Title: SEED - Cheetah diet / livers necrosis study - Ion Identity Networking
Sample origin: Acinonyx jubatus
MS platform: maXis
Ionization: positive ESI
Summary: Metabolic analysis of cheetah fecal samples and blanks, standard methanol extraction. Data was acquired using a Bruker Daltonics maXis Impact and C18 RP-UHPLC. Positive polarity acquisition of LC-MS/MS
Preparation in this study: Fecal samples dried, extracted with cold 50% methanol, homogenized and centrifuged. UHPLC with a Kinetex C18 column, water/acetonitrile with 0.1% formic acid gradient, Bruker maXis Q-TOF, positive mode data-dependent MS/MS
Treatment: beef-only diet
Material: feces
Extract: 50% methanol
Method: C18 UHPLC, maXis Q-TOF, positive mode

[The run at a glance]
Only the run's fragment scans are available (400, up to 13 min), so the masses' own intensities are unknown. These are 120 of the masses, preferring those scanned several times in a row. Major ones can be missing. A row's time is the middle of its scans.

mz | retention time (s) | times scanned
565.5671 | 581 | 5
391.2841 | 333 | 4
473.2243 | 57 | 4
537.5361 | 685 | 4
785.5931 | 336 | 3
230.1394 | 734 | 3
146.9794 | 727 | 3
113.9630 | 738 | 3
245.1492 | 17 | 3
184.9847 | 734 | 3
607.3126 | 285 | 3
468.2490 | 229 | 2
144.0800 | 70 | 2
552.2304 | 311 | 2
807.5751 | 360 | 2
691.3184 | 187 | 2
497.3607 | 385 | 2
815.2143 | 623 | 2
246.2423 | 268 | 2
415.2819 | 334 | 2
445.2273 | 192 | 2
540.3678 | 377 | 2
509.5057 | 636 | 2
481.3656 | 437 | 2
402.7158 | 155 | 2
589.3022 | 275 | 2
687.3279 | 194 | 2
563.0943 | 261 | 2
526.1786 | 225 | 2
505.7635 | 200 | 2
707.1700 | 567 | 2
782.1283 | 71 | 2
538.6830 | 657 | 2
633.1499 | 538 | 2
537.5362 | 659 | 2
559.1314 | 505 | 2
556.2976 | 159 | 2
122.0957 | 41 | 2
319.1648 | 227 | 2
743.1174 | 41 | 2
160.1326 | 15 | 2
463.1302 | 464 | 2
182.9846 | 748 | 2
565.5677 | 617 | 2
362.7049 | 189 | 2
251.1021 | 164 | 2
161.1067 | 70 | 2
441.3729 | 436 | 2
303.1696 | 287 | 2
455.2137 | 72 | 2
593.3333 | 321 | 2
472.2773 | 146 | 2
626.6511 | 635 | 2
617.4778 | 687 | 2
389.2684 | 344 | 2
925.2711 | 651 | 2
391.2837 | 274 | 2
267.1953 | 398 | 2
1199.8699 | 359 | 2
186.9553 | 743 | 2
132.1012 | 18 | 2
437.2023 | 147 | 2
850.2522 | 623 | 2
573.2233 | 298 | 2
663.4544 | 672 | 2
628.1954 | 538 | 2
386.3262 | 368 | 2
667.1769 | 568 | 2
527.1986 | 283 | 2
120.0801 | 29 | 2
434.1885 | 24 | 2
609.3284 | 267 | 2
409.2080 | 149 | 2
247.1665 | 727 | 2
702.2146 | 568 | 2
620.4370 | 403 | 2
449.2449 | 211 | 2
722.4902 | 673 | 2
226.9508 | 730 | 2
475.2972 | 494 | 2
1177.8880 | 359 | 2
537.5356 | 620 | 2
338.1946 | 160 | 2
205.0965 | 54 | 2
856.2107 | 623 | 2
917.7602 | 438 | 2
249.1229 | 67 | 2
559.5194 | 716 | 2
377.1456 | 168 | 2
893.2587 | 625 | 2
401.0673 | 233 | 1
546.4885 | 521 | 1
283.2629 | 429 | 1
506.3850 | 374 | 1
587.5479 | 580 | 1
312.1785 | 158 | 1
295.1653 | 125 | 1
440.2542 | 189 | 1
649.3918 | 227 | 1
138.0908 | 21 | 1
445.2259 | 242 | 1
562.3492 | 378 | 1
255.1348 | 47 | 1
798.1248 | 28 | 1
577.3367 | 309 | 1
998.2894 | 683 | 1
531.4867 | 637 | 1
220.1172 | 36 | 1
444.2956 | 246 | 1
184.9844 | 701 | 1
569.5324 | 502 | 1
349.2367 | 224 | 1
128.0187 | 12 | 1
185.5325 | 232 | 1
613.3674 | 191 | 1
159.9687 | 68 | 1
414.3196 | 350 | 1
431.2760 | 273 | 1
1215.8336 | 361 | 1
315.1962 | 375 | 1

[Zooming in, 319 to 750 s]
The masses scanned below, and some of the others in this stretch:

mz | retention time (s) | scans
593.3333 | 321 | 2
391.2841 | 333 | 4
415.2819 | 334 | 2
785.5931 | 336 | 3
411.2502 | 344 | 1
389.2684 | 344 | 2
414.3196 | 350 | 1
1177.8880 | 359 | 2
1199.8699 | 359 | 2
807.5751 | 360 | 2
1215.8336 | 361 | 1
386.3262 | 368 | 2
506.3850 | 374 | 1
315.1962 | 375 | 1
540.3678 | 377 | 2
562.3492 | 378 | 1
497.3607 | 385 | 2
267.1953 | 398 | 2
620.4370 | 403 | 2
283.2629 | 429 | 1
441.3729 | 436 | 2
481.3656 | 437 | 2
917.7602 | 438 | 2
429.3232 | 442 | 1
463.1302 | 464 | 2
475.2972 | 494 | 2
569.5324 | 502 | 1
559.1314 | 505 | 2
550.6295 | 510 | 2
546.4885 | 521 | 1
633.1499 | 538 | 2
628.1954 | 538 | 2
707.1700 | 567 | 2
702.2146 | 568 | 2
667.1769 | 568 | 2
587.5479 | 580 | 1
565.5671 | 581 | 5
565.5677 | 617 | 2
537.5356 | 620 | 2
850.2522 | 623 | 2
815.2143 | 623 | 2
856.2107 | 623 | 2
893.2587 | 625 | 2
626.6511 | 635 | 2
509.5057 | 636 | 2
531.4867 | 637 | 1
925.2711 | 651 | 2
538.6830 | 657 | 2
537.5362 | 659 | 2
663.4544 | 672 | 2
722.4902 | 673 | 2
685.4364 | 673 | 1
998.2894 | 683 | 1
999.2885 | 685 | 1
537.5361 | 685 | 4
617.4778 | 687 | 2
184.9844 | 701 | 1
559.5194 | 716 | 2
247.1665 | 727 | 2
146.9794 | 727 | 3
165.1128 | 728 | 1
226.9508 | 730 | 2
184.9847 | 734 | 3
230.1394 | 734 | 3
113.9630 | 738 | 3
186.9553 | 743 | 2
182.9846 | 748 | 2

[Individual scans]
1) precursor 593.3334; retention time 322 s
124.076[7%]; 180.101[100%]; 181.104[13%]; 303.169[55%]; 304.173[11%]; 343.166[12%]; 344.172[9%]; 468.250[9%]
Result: Tentatively Urobilinogen, CCC1=C(C)C(Cc2[nH]c(Cc3[nH]c(CC4NC(=O)C(C)=C4CC)c(C)c3CCC(=O)O)c(CCC(=O)O)c2C)NC1=O (C33H44N4O6, [M+H]+). Confidence 0.69.
Assigned peaks: 124.076 C7H10NO+ | 180.101 C10H14NO2+ | 303.169 C17H23N2O3+ | 468.250 C31H34NO3+
Chance of each structure for C33H44N4O6 [M+H]+: 0.69 Urobilinogen, CCC1=C(C)C(Cc2[nH]c(Cc3[nH]c(CC4NC(=O)C(C)=C4CC)c(C)c3CCC(=O)O)c(CCC(=O)O)c2C)NC1=O | 0.06 CCC1=C(C)C(Cc2[nH]c(Cc3[nH]c(CC4NC(=O)C(CC)=C4C)c(C)c3CCC(=O)O)c(CCC(=O)O)c2C)NC1=O | 0.25 other

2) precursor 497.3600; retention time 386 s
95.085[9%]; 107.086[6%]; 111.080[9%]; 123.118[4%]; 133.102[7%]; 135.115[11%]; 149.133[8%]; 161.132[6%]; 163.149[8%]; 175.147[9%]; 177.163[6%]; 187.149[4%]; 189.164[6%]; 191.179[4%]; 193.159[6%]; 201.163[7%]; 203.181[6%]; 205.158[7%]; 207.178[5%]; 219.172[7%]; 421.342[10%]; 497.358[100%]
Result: Best ion formula, uncertain: C32H49O4+. This scan alone may not settle the call. Confidence 0.78.
Assigned peaks: 95.085 C7H11+ | 107.086 C8H11+ | 111.080 C7H11O+ | 135.115 C10H15+ | 161.132 C12H17+ | 175.147 C13H19+ | 177.163 C13H21+ | 189.164 C14H21+ | 191.179 C14H23+ | 193.159 C13H21O+ | 201.163 C15H21+ | 205.158 C14H21O+ | 219.172 C15H23O+ | 421.342 C30H45O+ (C2H4O3 lost) | 497.358 C32H49O4+ (precursor)

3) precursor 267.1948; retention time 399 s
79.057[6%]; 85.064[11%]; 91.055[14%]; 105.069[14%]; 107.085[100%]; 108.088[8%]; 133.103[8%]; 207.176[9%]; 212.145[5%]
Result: Likely formula C16H26O3 ([M+H]+, ion C16H27O3+). Confidence 0.74.
Assigned peaks: 85.064 C5H9O+ | 91.055 C7H7+ | 105.069 C8H9+ | 107.085 C8H11+
Chance of each structure for C16H26O3 [M+H]+: 0.29 Juvabione, COC(=O)C1=CCC(C(C)CC(=O)CC(C)C)CC1 | 0.71 other

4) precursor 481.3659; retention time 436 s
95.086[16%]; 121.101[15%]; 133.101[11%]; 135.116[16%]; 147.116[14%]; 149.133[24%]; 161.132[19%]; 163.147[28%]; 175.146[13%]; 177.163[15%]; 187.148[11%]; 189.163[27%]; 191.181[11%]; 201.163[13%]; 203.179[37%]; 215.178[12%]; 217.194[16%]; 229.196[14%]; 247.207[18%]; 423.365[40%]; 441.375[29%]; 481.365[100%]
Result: Likely formula C30H50O3 ([M+Na]+, ion C30H50NaO3+). Confidence 0.85.
Assigned peaks: 95.086 C7H11+ | 121.101 C9H13+ | 133.101 C10H13+ | 135.116 C10H15+ | 147.116 C11H15+ | 161.132 C12H17+ | 163.147 C12H19+ | 175.146 C13H19+ | 177.163 C13H21+ | 187.148 C14H19+ | 189.163 C14H21+ | 201.163 C15H21+ | 203.179 C15H23+ | 215.178 C16H23+ | 217.194 C16H25+ | 229.196 C17H25+ | 481.365 C30H50NaO3+ (precursor)

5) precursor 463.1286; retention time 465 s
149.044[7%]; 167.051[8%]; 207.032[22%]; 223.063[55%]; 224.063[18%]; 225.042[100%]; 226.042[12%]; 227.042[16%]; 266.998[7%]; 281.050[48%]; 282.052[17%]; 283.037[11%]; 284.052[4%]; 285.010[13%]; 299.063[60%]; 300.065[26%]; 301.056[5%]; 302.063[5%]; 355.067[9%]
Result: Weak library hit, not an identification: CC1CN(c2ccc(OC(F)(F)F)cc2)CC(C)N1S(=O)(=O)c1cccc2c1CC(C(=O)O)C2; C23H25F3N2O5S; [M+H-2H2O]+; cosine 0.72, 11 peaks.

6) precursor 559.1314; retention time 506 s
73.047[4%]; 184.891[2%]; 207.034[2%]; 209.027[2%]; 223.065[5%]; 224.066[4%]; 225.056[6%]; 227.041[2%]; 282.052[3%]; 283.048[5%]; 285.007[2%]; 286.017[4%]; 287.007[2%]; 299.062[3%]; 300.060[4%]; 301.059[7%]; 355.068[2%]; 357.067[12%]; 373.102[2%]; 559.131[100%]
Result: Reads as siloxane background ion. This scan alone may not settle the call. Confidence 0.93.

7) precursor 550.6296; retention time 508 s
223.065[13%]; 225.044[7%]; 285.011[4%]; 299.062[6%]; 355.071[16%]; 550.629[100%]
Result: Reads as siloxane background ion. Confidence 0.95.

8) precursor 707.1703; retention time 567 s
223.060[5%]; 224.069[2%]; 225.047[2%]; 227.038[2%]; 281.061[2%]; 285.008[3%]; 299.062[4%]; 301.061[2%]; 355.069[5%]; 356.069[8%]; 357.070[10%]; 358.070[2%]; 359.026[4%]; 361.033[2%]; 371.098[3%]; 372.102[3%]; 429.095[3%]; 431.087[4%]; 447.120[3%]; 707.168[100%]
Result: Reads as siloxane background ion. This scan alone may not settle the call. Confidence 0.93.

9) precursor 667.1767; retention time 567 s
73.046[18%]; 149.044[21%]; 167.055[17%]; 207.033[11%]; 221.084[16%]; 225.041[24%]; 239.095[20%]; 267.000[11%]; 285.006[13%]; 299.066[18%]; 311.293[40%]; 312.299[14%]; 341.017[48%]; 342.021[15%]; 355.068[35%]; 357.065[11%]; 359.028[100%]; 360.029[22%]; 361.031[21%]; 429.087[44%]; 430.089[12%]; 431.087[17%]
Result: Reads as siloxane background ion. Confidence 0.95.

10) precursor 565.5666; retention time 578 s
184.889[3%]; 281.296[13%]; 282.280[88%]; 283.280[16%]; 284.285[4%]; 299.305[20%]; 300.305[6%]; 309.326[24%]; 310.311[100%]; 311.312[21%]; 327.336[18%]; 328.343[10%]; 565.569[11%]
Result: Best ion formula, uncertain: C36H73N2O2+. The call may need more than this one scan. Confidence 0.83.
Assigned peaks: 299.305 C18H39N2O+ | 309.326 C20H41N2+ | 310.311 C20H40NO+ | 327.336 C20H43N2O+ | 565.569 C36H73N2O2+ (precursor)
Chance of each structure for C36H72N2O2 [M+H]+: 0.11 N-[2-(hexadecanoylamino)ethyl]octadecanamide, CCCCCCCCCCCCCCCCCC(=O)NCCNC(=O)CCCCCCCCCCCCCCC | 0.05 CCCCCCCCCCCCCCCC(=O)NCCN(CC)C(=O)CCCCCCCCCCCCCCC (in silico) | 0.84 other

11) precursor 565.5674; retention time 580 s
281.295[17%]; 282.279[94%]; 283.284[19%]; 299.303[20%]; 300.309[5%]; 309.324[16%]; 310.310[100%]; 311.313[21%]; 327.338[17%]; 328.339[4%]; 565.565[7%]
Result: [M+H]+ of C36H72N2O2; probably N-[2-(hexadecanoylamino)ethyl]octadecanamide, CCCCCCCCCCCCCCCCCC(=O)NCCNC(=O)CCCCCCCCCCCCCCC or a near isomer. Confidence 0.73.
Assigned peaks: 281.295 C18H37N2+ | 282.279 C18H36NO+ | 299.303 C18H39N2O+ | 309.324 C20H41N2+ | 310.310 C20H40NO+ | 565.565 C36H73N2O2+ (precursor)

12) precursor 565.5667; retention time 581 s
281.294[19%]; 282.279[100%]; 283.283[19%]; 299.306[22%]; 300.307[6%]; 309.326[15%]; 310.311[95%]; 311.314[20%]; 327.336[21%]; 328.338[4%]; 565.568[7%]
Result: [M+H]+ of C36H72N2O2; probably N-[2-(hexadecanoylamino)ethyl]octadecanamide, CCCCCCCCCCCCCCCCCC(=O)NCCNC(=O)CCCCCCCCCCCCCCC or a near isomer. Confidence 0.73.
Assigned peaks: 281.294 C18H37N2+ | 282.279 C18H36NO+ | 299.306 C18H39N2O+ | 309.326 C20H41N2+ | 310.311 C20H40NO+ | 327.336 C20H43N2O+ | 565.568 C36H73N2O2+ (precursor)

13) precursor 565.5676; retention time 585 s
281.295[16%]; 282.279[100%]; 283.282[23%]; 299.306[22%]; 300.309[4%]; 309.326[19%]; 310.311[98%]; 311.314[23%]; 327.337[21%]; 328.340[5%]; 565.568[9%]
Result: [M+H]+ of C36H72N2O2; probably N-[2-(hexadecanoylamino)ethyl]octadecanamide, CCCCCCCCCCCCCCCCCC(=O)NCCNC(=O)CCCCCCCCCCCCCCC or a near isomer. Confidence 0.73.
Assigned peaks: 281.295 C18H37N2+ | 282.279 C18H36NO+ | 299.306 C18H39N2O+ | 309.326 C20H41N2+ | 310.311 C20H40NO+ | 327.337 C20H43N2O+ | 565.568 C36H73N2O2+ (precursor)

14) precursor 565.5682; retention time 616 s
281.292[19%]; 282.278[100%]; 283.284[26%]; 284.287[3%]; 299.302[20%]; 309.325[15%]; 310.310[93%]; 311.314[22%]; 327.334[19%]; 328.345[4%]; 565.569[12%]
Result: [M+H]+ of C36H72N2O2; probably N-[2-(hexadecanoylamino)ethyl]octadecanamide, CCCCCCCCCCCCCCCCCC(=O)NCCNC(=O)CCCCCCCCCCCCCCC or a near isomer. Confidence 0.73. Likely class: Fatty Acyls.
Assigned peaks: 281.292 C18H37N2+ | 282.278 C18H36NO+ | 309.325 C20H41N2+ | 310.310 C20H40NO+ | 327.334 C20H43N2O+ | 565.569 C36H73N2O2+ (precursor)

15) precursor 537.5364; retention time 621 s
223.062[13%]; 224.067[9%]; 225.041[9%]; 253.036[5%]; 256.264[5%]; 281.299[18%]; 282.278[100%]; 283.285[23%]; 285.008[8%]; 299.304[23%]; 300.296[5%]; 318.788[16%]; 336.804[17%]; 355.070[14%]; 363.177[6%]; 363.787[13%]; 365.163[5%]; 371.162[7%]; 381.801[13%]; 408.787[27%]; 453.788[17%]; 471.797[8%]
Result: [M+H]+ of C34H68N2O2; a weak lead is N-[2-(hexadecanoylamino)ethyl]hexadecanamide, CCCCCCCCCCCCCCCC(=O)NCCNC(=O)CCCCCCCCCCCCCCC or something close to it.

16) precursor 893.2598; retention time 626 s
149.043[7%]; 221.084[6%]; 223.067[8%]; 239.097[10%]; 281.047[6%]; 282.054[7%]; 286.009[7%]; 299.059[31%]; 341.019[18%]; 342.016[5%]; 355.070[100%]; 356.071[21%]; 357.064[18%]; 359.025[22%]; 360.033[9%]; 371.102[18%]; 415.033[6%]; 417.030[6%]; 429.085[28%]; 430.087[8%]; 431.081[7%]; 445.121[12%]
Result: Reads as siloxane background ion. Confidence 0.95.

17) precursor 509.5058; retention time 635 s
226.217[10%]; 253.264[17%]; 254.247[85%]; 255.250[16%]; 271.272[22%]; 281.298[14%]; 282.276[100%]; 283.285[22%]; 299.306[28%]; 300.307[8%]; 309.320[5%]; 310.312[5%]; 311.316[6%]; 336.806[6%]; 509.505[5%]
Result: [M+H]+ of C32H64N2O2; a weak lead is N-[2-(tetradecanoylamino)ethyl]hexadecanamide, CCCCCCCCCCCCCCCC(=O)NCCNC(=O)CCCCCCCCCCCCC or something close to it. Confidence 0.50.
Assigned peaks: 253.264 C16H33N2+ | 254.247 C16H32NO+ | 271.272 C16H35N2O+ | 282.276 C18H36NO+ | 299.306 C18H39N2O+ | 509.505 C32H65N2O2+ (precursor)

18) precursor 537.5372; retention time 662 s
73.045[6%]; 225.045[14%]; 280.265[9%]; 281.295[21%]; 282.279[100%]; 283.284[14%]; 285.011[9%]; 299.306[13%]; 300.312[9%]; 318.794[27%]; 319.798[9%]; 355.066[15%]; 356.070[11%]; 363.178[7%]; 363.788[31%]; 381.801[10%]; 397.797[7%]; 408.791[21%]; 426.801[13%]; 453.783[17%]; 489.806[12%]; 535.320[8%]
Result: Best ion formula, uncertain: C34H69N2O2+.

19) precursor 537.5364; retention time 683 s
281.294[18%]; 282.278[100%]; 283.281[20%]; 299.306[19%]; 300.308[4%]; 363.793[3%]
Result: [M+H]+ of C34H68N2O2; a weak lead is N-[2-(hexadecanoylamino)ethyl]hexadecanamide, CCCCCCCCCCCCCCCC(=O)NCCNC(=O)CCCCCCCCCCCCCCC or something close to it. Confidence 0.67.
Assigned peaks: 281.294 C18H37N2+ | 282.278 C18H36NO+ | 299.306 C18H39N2O+

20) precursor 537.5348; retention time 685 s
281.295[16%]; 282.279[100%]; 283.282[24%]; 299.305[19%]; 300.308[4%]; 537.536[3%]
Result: [M+H]+ of C34H68N2O2; a weak lead is N-[2-(hexadecanoylamino)ethyl]hexadecanamide, CCCCCCCCCCCCCCCC(=O)NCCNC(=O)CCCCCCCCCCCCCCC or something close to it. Confidence 0.68.
Assigned peaks: 281.295 C18H37N2+ | 282.279 C18H36NO+ | 299.305 C18H39N2O+ | 537.536 C34H69N2O2+ (precursor)

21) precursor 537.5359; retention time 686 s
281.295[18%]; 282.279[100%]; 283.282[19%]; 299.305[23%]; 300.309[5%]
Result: [M+H]+ of C34H68N2O2; a weak lead is N-[2-(hexadecanoylamino)ethyl]hexadecanamide, CCCCCCCCCCCCCCCC(=O)NCCNC(=O)CCCCCCCCCCCCCCC or something close to it. Confidence 0.68.
Assigned peaks: 281.295 C18H37N2+ | 282.279 C18H36NO+ | 299.305 C18H39N2O+

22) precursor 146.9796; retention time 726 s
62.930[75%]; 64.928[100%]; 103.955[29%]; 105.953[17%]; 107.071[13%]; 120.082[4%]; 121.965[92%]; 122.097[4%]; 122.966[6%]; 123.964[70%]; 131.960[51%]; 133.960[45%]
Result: Reads as inorganic or metal-containing ion. Confidence 0.80.

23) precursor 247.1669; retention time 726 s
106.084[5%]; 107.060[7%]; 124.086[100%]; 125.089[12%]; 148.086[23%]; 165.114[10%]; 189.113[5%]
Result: Best ion formula, uncertain: C12H19N6+. Confidence 0.74.
Assigned peaks: 107.060 C6H7N2+ | 124.086 C6H10N3+ | 148.086 C8H10N3+ (C4H9N3 lost) | 189.113 C10H13N4+ (C2H6N2 lost)

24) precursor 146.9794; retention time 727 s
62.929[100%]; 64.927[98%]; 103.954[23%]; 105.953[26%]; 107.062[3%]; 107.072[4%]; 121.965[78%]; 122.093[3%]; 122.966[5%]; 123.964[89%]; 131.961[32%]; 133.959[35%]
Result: Reads as inorganic or metal-containing ion. Confidence 0.80.

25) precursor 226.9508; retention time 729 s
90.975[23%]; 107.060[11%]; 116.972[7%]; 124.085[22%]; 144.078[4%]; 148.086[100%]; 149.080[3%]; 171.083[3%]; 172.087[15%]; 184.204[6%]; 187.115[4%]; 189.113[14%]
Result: Reads as salt cluster ion. This scan alone may not settle the call. Confidence 0.76.

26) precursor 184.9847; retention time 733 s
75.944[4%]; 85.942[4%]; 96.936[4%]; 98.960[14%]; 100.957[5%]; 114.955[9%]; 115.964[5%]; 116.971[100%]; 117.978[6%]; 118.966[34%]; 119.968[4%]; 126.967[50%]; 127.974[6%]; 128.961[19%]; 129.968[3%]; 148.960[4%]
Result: Reads as inorganic or metal-containing ion. Confidence 0.80.

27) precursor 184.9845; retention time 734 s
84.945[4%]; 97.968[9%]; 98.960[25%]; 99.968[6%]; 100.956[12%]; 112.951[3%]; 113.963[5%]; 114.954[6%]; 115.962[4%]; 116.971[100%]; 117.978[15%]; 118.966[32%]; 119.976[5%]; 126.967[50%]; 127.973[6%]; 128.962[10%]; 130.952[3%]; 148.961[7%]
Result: Reads as inorganic or metal-containing ion. Confidence 0.80.

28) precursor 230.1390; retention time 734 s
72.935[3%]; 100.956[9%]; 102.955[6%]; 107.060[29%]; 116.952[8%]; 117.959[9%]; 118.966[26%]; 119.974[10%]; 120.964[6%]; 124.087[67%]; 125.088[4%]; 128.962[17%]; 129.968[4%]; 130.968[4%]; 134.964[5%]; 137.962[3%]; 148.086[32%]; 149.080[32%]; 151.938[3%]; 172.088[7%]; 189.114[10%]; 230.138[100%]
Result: Best ion formula, uncertain: C12H16N5+. This scan alone may not settle the call. Confidence 0.80.
Assigned peaks: 107.060 C6H7N2+ | 124.087 C6H10N3+ | 148.086 C8H10N3+ (C4H6N2 lost) | 189.114 C10H13N4+ (C2H3N lost) | 230.138 C12H16N5+ (precursor)

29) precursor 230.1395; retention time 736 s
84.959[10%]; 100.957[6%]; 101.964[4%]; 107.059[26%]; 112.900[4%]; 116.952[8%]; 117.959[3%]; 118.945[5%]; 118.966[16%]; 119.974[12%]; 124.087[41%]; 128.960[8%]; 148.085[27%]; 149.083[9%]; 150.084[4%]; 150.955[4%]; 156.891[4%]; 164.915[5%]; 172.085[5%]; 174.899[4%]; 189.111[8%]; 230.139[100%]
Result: Best ion formula, uncertain: C12H16N5+. This scan alone may not settle the call.

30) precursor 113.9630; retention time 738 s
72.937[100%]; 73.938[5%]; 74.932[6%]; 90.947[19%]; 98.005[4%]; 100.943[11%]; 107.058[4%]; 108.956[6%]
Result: Reads as inorganic or metal-containing ion. Confidence 0.80.

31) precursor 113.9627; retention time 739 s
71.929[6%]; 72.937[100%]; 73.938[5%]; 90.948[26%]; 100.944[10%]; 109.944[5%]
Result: Reads as inorganic or metal-containing ion. Confidence 0.80.

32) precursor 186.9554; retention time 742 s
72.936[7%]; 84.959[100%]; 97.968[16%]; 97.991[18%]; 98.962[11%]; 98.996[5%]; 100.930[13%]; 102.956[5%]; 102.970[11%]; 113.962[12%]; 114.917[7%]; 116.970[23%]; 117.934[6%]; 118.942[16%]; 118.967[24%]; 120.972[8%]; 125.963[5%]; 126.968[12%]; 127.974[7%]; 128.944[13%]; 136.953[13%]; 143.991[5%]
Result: Reads as inorganic or metal-containing ion. Confidence 0.80.

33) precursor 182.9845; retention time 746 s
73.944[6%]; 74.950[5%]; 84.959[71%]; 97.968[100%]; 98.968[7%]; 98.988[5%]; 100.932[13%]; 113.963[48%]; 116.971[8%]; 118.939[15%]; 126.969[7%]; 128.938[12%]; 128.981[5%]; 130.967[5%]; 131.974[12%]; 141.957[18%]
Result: Reads as inorganic or metal-containing ion. Confidence 0.80.

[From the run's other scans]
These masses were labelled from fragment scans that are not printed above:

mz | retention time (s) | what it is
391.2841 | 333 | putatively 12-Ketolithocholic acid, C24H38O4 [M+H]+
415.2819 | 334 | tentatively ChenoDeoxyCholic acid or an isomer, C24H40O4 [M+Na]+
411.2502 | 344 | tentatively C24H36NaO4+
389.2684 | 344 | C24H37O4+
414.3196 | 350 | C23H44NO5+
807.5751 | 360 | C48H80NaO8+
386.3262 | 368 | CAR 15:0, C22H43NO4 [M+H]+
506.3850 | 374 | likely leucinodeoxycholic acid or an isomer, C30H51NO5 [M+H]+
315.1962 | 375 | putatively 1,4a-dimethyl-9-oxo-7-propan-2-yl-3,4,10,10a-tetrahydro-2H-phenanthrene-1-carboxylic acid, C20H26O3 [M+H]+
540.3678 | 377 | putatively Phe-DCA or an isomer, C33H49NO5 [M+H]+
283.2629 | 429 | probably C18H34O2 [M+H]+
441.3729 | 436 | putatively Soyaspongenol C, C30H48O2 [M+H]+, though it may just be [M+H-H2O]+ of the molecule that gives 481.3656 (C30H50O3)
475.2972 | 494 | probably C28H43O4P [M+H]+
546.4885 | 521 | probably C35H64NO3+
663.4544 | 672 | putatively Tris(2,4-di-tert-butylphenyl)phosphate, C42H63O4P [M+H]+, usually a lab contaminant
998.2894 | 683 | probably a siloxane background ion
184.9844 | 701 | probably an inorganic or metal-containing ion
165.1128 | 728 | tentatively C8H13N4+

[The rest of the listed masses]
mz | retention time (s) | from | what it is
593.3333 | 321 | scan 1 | tentatively Urobilinogen, C33H44N4O6 [M+H]+
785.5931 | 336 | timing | probably [2M+H]+ of the molecule that gives 415.2819 (tentatively ChenoDeoxyCholic acid or an isomer)
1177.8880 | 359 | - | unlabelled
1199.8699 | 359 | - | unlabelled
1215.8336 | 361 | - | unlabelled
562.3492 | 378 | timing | probably [M+Na]+ of the molecule that gives 540.3678 (putatively Phe-DCA or an isomer)
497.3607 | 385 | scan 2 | tentatively C32H49O4+
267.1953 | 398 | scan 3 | probably C16H26O3 [M+H]+
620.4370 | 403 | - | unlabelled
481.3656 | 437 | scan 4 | probably C30H50O3 [M+Na]+
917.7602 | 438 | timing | probably [2M+H]+ of the molecule that gives 481.3656 (C30H50O3)
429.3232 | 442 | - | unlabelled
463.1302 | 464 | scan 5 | unlabelled
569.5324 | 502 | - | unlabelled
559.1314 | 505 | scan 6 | probably a siloxane background ion
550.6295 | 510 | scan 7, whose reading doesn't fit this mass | unlabelled
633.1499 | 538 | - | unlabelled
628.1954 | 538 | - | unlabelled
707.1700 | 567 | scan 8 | probably a siloxane background ion
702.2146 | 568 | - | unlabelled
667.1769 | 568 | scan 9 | probably a siloxane background ion
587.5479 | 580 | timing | probably [M+Na]+ of the molecule that gives 565.5671 (likely N-[2-(hexadecanoylamino)ethyl]octadecanamide or an isomer), usually a lab contaminant
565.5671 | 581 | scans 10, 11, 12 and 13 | likely N-[2-(hexadecanoylamino)ethyl]octadecanamide or an isomer, C36H72N2O2 [M+H]+, usually a lab contaminant
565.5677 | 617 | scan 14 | likely N-[2-(hexadecanoylamino)ethyl]octadecanamide or an isomer, C36H72N2O2 [M+H]+, usually a lab contaminant
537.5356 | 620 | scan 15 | tentatively N-[2-(hexadecanoylamino)ethyl]hexadecanamide or an isomer, C34H68N2O2 [M+H]+, usually a lab contaminant
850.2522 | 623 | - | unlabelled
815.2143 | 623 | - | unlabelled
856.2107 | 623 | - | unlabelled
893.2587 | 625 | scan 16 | probably a siloxane background ion
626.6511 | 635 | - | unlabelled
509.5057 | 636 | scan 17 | tentatively N-[2-(tetradecanoylamino)ethyl]hexadecanamide or an isomer, C32H64N2O2 [M+H]+, usually a lab contaminant
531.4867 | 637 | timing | probably [M+Na]+ of the molecule that gives 509.5057 (C32H64N2O2), usually a lab contaminant
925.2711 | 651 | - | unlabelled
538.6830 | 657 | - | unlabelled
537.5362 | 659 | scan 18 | tentatively C34H69N2O2+
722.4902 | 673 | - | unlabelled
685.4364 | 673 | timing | probably [M+Na]+ of the molecule that gives 663.4544 (putatively Tris(2,4-di-tert-butylphenyl)phosphate), usually a lab contaminant
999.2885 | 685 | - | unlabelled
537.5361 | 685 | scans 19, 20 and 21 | tentatively N-[2-(hexadecanoylamino)ethyl]hexadecanamide or an isomer, C34H68N2O2 [M+H]+, usually a lab contaminant
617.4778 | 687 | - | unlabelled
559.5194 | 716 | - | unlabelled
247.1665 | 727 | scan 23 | tentatively C12H19N6+
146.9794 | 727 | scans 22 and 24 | probably an inorganic or metal-containing ion
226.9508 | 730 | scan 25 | probably a salt cluster ion
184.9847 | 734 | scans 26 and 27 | probably an inorganic or metal-containing ion
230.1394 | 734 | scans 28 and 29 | tentatively C12H16N5+
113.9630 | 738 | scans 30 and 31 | probably an inorganic or metal-containing ion
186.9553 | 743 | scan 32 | probably an inorganic or metal-containing ion
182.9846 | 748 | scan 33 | probably an inorganic or metal-containing ion

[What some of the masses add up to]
- At 334 s, 2 masses probably come from one molecule, tentatively ChenoDeoxyCholic acid or an isomer (C24H40O4): 415.2819 [M+Na]+ and 785.5931 [2M+H]+.
- At 377 s, 2 masses probably come from one molecule, putatively Phe-DCA or an isomer (C33H49NO5): 540.3678 [M+H]+ and 562.3492 [M+Na]+.
- At 437 s, 2 masses probably come from one molecule, C30H50O3: 481.3656 [M+Na]+ and 917.7602 [2M+H]+.
- At 581 s, 2 masses probably come from one molecule, likely N-[2-(hexadecanoylamino)ethyl]octadecanamide or an isomer (C36H72N2O2), usually a lab contaminant: 565.5671 [M+H]+ and 587.5479 [M+Na]+.
- At 636 s, 2 masses probably come from one molecule, tentatively N-[2-(tetradecanoylamino)ethyl]hexadecanamide or an isomer (C32H64N2O2), usually a lab contaminant: 509.5057 [M+H]+ and 531.4867 [M+Na]+.
- At 672 s, 2 masses probably come from one molecule, putatively Tris(2,4-di-tert-butylphenyl)phosphate (C42H63O4P), usually a lab contaminant: 663.4544 [M+H]+ and 685.4364 [M+Na]+.